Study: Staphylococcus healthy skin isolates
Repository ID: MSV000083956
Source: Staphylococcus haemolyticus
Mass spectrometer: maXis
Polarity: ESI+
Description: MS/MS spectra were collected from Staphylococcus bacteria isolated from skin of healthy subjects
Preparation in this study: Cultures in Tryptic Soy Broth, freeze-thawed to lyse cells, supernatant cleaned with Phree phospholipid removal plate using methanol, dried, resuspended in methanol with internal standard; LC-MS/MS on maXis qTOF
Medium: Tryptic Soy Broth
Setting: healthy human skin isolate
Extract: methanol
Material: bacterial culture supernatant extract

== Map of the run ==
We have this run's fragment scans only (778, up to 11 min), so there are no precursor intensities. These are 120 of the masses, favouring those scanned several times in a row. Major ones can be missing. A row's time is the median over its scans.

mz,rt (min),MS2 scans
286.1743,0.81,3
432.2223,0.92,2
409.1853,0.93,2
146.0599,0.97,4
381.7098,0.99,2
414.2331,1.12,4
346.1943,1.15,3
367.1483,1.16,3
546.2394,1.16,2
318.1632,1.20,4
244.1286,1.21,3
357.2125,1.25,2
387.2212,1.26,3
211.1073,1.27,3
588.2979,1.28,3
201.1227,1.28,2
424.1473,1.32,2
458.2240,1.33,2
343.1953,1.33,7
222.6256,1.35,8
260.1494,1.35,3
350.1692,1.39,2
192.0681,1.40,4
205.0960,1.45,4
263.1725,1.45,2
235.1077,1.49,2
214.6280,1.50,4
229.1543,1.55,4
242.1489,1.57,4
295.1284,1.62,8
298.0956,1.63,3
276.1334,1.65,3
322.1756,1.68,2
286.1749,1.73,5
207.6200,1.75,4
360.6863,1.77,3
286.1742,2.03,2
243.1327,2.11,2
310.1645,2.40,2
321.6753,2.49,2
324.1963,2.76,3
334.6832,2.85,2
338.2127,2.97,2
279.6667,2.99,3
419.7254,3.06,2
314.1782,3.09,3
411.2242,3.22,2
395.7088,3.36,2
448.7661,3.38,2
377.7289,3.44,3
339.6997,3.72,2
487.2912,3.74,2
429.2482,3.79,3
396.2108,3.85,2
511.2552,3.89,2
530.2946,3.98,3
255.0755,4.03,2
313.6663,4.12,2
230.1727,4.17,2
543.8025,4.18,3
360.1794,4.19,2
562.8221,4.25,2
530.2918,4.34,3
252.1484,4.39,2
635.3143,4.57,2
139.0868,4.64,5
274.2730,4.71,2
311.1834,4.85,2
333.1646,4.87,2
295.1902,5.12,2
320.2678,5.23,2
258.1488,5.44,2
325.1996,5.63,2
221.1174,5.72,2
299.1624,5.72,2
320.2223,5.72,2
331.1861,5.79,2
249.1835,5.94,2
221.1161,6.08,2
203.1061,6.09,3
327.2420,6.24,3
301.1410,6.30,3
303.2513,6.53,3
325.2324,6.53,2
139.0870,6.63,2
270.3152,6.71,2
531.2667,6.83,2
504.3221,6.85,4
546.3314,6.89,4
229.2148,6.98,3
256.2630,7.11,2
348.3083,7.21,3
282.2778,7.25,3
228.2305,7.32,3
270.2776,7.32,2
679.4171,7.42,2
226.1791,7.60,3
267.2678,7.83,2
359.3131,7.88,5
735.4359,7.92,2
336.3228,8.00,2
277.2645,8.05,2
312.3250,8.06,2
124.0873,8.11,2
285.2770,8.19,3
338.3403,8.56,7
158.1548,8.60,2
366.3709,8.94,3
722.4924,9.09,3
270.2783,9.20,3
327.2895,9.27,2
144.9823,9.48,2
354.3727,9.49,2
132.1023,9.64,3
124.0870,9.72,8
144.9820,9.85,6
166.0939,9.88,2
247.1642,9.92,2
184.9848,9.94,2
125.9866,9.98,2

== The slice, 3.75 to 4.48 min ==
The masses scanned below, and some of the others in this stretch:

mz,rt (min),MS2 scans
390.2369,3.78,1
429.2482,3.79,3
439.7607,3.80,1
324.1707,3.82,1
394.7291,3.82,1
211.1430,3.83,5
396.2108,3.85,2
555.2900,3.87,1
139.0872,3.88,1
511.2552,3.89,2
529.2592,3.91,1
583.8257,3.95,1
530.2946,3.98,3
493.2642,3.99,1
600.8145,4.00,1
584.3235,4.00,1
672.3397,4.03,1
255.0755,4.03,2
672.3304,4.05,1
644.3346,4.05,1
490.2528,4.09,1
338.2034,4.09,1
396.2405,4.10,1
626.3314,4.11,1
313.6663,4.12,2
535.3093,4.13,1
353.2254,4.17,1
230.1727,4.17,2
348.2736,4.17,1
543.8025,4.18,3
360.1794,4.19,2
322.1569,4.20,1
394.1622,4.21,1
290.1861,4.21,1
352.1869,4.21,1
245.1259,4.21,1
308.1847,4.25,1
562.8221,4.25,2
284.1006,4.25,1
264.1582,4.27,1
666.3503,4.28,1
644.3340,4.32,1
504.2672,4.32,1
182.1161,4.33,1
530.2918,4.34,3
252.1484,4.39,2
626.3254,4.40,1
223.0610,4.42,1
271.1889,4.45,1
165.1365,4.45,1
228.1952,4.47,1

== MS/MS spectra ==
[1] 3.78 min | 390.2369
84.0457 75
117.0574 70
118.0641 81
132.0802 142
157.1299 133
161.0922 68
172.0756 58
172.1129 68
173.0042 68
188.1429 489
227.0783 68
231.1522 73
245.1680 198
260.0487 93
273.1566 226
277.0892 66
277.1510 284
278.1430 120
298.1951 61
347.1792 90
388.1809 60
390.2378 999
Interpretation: Tentative composition C21H32N3O4+. A better scan would help confirm this. Confidence 0.76.
Peaks: 84.0457 = C4H6NO+; 118.0641 = C8H8N+; 132.0802 = C9H10N+; 161.0922 = C6H13N2O3+; 172.0756 = C11H10NO+; 172.1129 = C12H14N+; 188.1429 = C13H18N+; 273.1566 = C16H21N2O2+; 277.1510 = C15H21N2O3+; 390.2378 = C21H32N3O4+ (precursor)

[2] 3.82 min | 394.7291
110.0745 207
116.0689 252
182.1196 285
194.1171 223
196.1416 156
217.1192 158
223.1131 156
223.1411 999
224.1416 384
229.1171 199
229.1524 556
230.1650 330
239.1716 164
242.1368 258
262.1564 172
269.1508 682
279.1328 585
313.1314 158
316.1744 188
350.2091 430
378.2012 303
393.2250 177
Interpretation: Low-mass fragments fit 116.0689 C5H10NO2+. No confident formula. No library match.

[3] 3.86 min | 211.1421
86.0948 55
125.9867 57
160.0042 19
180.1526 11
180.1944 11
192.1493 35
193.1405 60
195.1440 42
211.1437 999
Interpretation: Tentative composition C11H19N2O2+. A better scan would help confirm this.

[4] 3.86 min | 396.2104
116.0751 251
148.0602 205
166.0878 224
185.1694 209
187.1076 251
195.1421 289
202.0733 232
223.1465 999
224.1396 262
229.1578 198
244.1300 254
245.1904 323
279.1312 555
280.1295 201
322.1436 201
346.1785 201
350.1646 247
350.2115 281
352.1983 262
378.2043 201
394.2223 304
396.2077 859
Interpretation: Likely formula C19H29N3O6 ([M+H]+, ion C19H30N3O6+). A better scan would help confirm this. Confidence 0.84.
Peaks: 148.0602 = C5H10NO4+; 166.0878 = C9H12NO2+; 187.1076 = C8H15N2O3+; 223.1465 = C17H19+; 224.1396 = C11H18N3O2+; 229.1578 = C16H21O+; 245.1904 = C17H25O+; 279.1312 = C14H19N2O4+; 346.1785 = C18H24N3O4+; 378.2043 = C19H28N3O5+; 396.2077 = C19H30N3O6+ (precursor)

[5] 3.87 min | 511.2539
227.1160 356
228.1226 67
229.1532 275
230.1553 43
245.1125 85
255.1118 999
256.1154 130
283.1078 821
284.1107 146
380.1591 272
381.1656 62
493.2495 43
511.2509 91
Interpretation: Tentative composition C27H35N4O6+. Confidence 0.64.
Peaks: 228.1226 = C11H18NO4+; 229.1532 = C11H21N2O3+; 245.1125 = C10H17N2O5+; 255.1118 = C15H15N2O2+; 283.1078 = C16H15N2O3+; 380.1591 = C21H22N3O4+; 381.1656 = C23H25O5+; 493.2495 = C27H33N4O5+; 511.2509 = C27H35N4O6+ (precursor)

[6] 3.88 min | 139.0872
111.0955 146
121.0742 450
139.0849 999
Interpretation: Likely formula C7H10N2O ([M+H]+, ion C7H11N2O+). A better scan would help confirm this. Confidence 0.80.
Peaks: 121.0742 = C7H9N2+; 139.0849 = C7H11N2O+ (precursor)

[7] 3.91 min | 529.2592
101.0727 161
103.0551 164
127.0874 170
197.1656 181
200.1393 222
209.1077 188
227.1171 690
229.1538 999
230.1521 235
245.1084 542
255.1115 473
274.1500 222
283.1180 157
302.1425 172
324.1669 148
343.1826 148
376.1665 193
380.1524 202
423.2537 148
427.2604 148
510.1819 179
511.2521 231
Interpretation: Tentative composition C27H37N4O7+. Another ion of the same compound would help confirm this. Confidence 0.62.
Peaks: 103.0551 = C8H7+; 127.0874 = C6H11N2O+; 197.1656 = C11H21N2O+; 200.1393 = C9H18N3O2+; 209.1077 = C14H13N2+; 227.1171 = C14H15N2O+; 229.1538 = C11H21N2O3+; 255.1115 = C15H15N2O2+; 343.1826 = C16H27N2O6+; 427.2604 = C25H35N2O4+; 511.2521 = C27H35N4O6+

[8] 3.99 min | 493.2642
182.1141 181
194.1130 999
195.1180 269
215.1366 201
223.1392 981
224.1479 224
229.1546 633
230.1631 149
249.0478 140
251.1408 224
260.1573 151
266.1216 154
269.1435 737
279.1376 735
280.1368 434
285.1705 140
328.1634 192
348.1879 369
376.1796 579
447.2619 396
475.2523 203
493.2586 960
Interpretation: Likely formula C24H36N4O7 ([M+H]+, ion C24H37N4O7+). A better scan would help confirm this. Confidence 0.81.
Peaks: 182.1141 = C5H16N3O4+; 194.1130 = C6H16N3O4+; 215.1366 = C10H19N2O3+; 223.1392 = C7H19N4O4+; 224.1479 = C9H22NO5+; 229.1546 = C11H21N2O3+; 230.1631 = C14H20N3+; 260.1573 = C11H22N3O4+; 266.1216 = C10H20NO7+; 269.1435 = C8H21N4O6+; 280.1368 = C11H22NO7+; 328.1634 = C18H22N3O3+; 447.2619 = C23H35N4O5+; 475.2523 = C24H35N4O6+

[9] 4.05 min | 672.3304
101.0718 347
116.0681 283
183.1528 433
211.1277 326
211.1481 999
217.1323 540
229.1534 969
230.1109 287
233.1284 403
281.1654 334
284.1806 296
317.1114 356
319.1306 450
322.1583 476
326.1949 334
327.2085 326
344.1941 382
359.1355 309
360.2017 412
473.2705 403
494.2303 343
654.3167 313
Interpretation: Neutral losses: H2O to 654.3167. Low-mass fragments fit 101.0718 C4H9N2O+. No confident formula. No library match.

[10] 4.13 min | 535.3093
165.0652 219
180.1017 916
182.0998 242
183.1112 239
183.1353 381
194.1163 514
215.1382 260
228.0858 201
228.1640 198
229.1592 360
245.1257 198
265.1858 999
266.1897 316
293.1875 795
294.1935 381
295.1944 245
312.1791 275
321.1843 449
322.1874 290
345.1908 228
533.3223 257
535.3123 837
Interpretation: No confident formula. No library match.

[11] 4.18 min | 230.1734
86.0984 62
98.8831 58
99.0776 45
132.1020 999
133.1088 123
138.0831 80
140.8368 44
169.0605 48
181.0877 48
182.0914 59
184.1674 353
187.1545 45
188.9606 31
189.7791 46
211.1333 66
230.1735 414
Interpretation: Likely formula C12H23NO3 ([M+H]+, ion C12H24NO3+). Confidence 0.92. Likely class: Carboxylic acids and derivatives. A better scan would help confirm this.
Peaks: 132.1020 = C6H14NO2+; 184.1674 = C11H22NO+; 230.1735 = C12H24NO3+ (precursor)

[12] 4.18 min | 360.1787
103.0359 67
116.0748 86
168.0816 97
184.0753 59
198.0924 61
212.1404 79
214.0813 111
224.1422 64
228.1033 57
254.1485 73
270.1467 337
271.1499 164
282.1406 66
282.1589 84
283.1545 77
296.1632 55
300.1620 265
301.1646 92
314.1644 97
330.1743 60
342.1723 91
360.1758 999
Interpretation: Tentative composition C20H26NO5+. A better scan would help confirm this. Confidence 0.78.
Peaks: 168.0816 = C12H10N+; 184.0753 = C12H10NO+; 198.0924 = C13H12NO+; 224.1422 = C16H18N+; 228.1033 = C14H14NO2+; 270.1467 = C17H20NO2+; 283.1545 = C15H23O5+; 296.1632 = C19H22NO2+; 300.1620 = C18H22NO3+; 342.1723 = C20H24NO4+; 360.1758 = C20H26NO5+ (precursor)

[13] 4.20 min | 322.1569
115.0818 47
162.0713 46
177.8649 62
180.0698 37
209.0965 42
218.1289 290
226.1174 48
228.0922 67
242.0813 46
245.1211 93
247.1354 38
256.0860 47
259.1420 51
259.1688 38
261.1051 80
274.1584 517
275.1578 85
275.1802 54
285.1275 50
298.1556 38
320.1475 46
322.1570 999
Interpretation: Ranked ion formulas (unconfirmed): C16H24N3O2S+, score 0.18. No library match.

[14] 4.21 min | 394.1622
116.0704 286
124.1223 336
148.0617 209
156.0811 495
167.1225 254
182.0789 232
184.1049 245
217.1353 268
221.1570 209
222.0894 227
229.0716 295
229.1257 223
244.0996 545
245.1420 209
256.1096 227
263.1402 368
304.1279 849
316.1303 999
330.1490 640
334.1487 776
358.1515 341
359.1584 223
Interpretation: Neutral losses: CH2O2 + H2O to 330.1490. Low-mass fragments fit 116.0704 C5H10NO2+. No confident formula. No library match.

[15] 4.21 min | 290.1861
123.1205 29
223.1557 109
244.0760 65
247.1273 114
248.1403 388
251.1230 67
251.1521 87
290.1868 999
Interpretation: Neutral losses: C3H6 to 248.1403. Ranked ion formulas (unconfirmed): C14H29NO3P+, score 0.09. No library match.

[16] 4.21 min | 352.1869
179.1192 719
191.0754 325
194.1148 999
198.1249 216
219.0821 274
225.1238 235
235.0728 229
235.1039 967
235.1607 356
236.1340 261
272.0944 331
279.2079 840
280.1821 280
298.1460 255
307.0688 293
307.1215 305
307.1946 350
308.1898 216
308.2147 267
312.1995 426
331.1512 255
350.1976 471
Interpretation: Composition C20H27NNaO3+; not identified further. Another ion of the same compound would help confirm this. Some main peaks are unassigned, so the spectrum may be mixed.

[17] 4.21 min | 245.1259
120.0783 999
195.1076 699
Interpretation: Tentative composition C14H17N2O2+. A better scan would help confirm this.

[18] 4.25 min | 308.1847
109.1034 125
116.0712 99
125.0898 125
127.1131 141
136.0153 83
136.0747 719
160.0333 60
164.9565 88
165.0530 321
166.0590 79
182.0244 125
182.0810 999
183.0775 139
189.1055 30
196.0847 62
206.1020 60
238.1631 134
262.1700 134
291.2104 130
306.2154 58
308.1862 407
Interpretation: Tentatively Tyr-C8:0, CCCCCCCC(=O)NC(Cc1ccc(O)cc1)C(=O)O or a related isomer (C17H25NO4, [M+H]+). A better scan would help confirm this. Confidence 0.54.
Peaks: 116.0712 = C5H10NO2+; 127.1131 = C8H15O+; 136.0747 = C8H10NO+; 165.0530 = C9H9O3+; 182.0810 = C9H12NO3+; 308.1862 = C17H26NO4+ (precursor)
Ranked candidates for C17H25NO4 [M+H]+: 0.17 Tyr-C8:0, CCCCCCCC(=O)NC(Cc1ccc(O)cc1)C(=O)O; 0.83 other

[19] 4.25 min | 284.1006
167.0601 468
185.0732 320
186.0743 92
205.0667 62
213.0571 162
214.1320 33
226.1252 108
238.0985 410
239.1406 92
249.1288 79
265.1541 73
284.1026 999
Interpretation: Tentative composition C15H14N3O3+. A better scan would help confirm this.

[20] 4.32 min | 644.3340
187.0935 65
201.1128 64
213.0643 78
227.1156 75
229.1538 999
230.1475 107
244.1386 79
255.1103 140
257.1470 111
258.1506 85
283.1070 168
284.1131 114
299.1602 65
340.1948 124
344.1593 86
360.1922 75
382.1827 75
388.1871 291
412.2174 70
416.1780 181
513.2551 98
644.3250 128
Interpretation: Tentative composition C31H46N7O8+. Another ion of the same compound would help confirm this. Confidence 0.54.
Peaks: 213.0643 = C12H9N2O2+; 229.1538 = C11H21N2O3+; 230.1475 = C10H20N3O3+; 283.1070 = C16H15N2O3+

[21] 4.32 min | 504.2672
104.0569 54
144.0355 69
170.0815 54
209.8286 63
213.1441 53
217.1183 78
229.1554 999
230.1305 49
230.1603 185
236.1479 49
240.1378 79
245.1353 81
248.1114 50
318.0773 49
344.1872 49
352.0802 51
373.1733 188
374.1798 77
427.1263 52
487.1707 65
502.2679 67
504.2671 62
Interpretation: Tentative composition C26H38N3O7+. A better scan would help confirm this. Confidence 0.79.
Peaks: 170.0815 = C8H12NO3+; 217.1183 = C9H17N2O4+; 229.1554 = C11H21N2O3+; 230.1305 = C13H16N3O+; 236.1479 = C10H22NO5+; 240.1378 = C16H18NO+; 245.1353 = C12H21O5+; 248.1114 = C10H18NO6+; 344.1872 = C20H26NO4+; 373.1733 = C20H25N2O5+; 504.2671 = C26H38N3O7+ (precursor)
Ranked candidates for C26H37N3O7 [M+H]+: 0.10 CCC(C)C(NC(=O)C1CCCN1C(=O)C(NC(=O)c1ccccc1OC(C)=O)C(C)CC)C(=O)O; 0.90 other

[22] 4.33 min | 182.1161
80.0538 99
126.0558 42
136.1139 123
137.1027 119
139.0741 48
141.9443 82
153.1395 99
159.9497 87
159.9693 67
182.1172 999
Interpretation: Tentative composition C10H16NO2+. A better scan would help confirm this.

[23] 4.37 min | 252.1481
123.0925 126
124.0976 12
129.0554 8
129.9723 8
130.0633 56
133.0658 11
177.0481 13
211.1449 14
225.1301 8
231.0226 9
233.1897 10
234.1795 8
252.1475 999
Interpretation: Likely formula C16H17N3 ([M+H]+, ion C16H18N3+). A better scan would help confirm this. Confidence 0.82.
Peaks: 123.0925 = C7H11N2+; 130.0633 = C9H8N+; 252.1475 = C16H18N3+ (precursor)

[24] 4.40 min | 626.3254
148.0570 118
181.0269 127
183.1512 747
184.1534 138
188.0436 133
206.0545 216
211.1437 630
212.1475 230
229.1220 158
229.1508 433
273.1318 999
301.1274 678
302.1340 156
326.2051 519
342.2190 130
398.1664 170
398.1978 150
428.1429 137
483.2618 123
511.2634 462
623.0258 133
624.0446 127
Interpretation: Likely formula C31H43N7O7 ([M+H]+, ion C31H44N7O7+). A better scan would help confirm this. Confidence 0.85.
Peaks: 206.0545 = C9H8N3O3+; 211.1437 = C11H19N2O2+; 398.1978 = C23H28NO5+; 428.1429 = C21H22N3O7+; 483.2618 = C26H35N4O5+

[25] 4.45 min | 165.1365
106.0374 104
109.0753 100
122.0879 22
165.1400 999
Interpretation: Tentative composition C10H17N2+. A better scan would help confirm this.

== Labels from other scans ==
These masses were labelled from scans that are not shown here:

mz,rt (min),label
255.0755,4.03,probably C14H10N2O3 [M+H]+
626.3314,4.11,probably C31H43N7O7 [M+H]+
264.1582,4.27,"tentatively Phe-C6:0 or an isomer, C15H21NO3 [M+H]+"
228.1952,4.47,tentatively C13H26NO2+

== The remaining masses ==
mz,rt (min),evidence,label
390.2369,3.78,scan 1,tentatively C21H32N3O4+
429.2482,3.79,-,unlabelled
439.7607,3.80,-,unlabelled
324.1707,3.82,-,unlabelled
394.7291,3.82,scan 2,unlabelled
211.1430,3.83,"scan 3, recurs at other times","tentatively C11H19N2O2+ (perhaps background, or a peak's tail)"
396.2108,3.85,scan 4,probably C19H29N3O6 [M+H]+
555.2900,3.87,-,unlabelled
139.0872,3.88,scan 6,probably C7H10N2O [M+H]+
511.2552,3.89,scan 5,tentatively C27H35N4O6+
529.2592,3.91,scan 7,tentatively C27H37N4O7+
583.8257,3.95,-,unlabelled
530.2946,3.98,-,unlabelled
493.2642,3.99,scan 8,probably C24H36N4O7 [M+H]+
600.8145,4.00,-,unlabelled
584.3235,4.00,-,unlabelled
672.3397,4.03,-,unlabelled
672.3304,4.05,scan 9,unlabelled
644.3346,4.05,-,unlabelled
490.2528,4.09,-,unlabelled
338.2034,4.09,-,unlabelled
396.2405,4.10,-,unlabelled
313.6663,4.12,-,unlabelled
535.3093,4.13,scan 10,unlabelled
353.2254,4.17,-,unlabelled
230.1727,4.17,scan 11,probably C12H23NO3 [M+H]+
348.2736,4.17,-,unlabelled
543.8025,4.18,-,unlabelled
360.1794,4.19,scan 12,tentatively C20H26NO5+
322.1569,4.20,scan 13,unlabelled
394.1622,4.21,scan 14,unlabelled
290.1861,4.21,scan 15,unlabelled
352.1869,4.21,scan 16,probably C20H27NNaO3+ (the spectrum may be mixed)
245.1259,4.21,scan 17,tentatively C14H17N2O2+
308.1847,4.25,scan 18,"tentatively Tyr-C8:0 or an isomer, C17H25NO4 [M+H]+"
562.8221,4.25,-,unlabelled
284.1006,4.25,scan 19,tentatively C15H14N3O3+
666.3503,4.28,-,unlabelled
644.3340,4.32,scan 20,tentatively C31H46N7O8+
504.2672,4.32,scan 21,tentatively C26H38N3O7+
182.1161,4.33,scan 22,tentatively C10H16NO2+
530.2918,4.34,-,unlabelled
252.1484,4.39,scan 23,probably C16H17N3 [M+H]+
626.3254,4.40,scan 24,probably C31H43N7O7 [M+H]+
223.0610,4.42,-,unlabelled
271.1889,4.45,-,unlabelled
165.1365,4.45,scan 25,tentatively C10H17N2+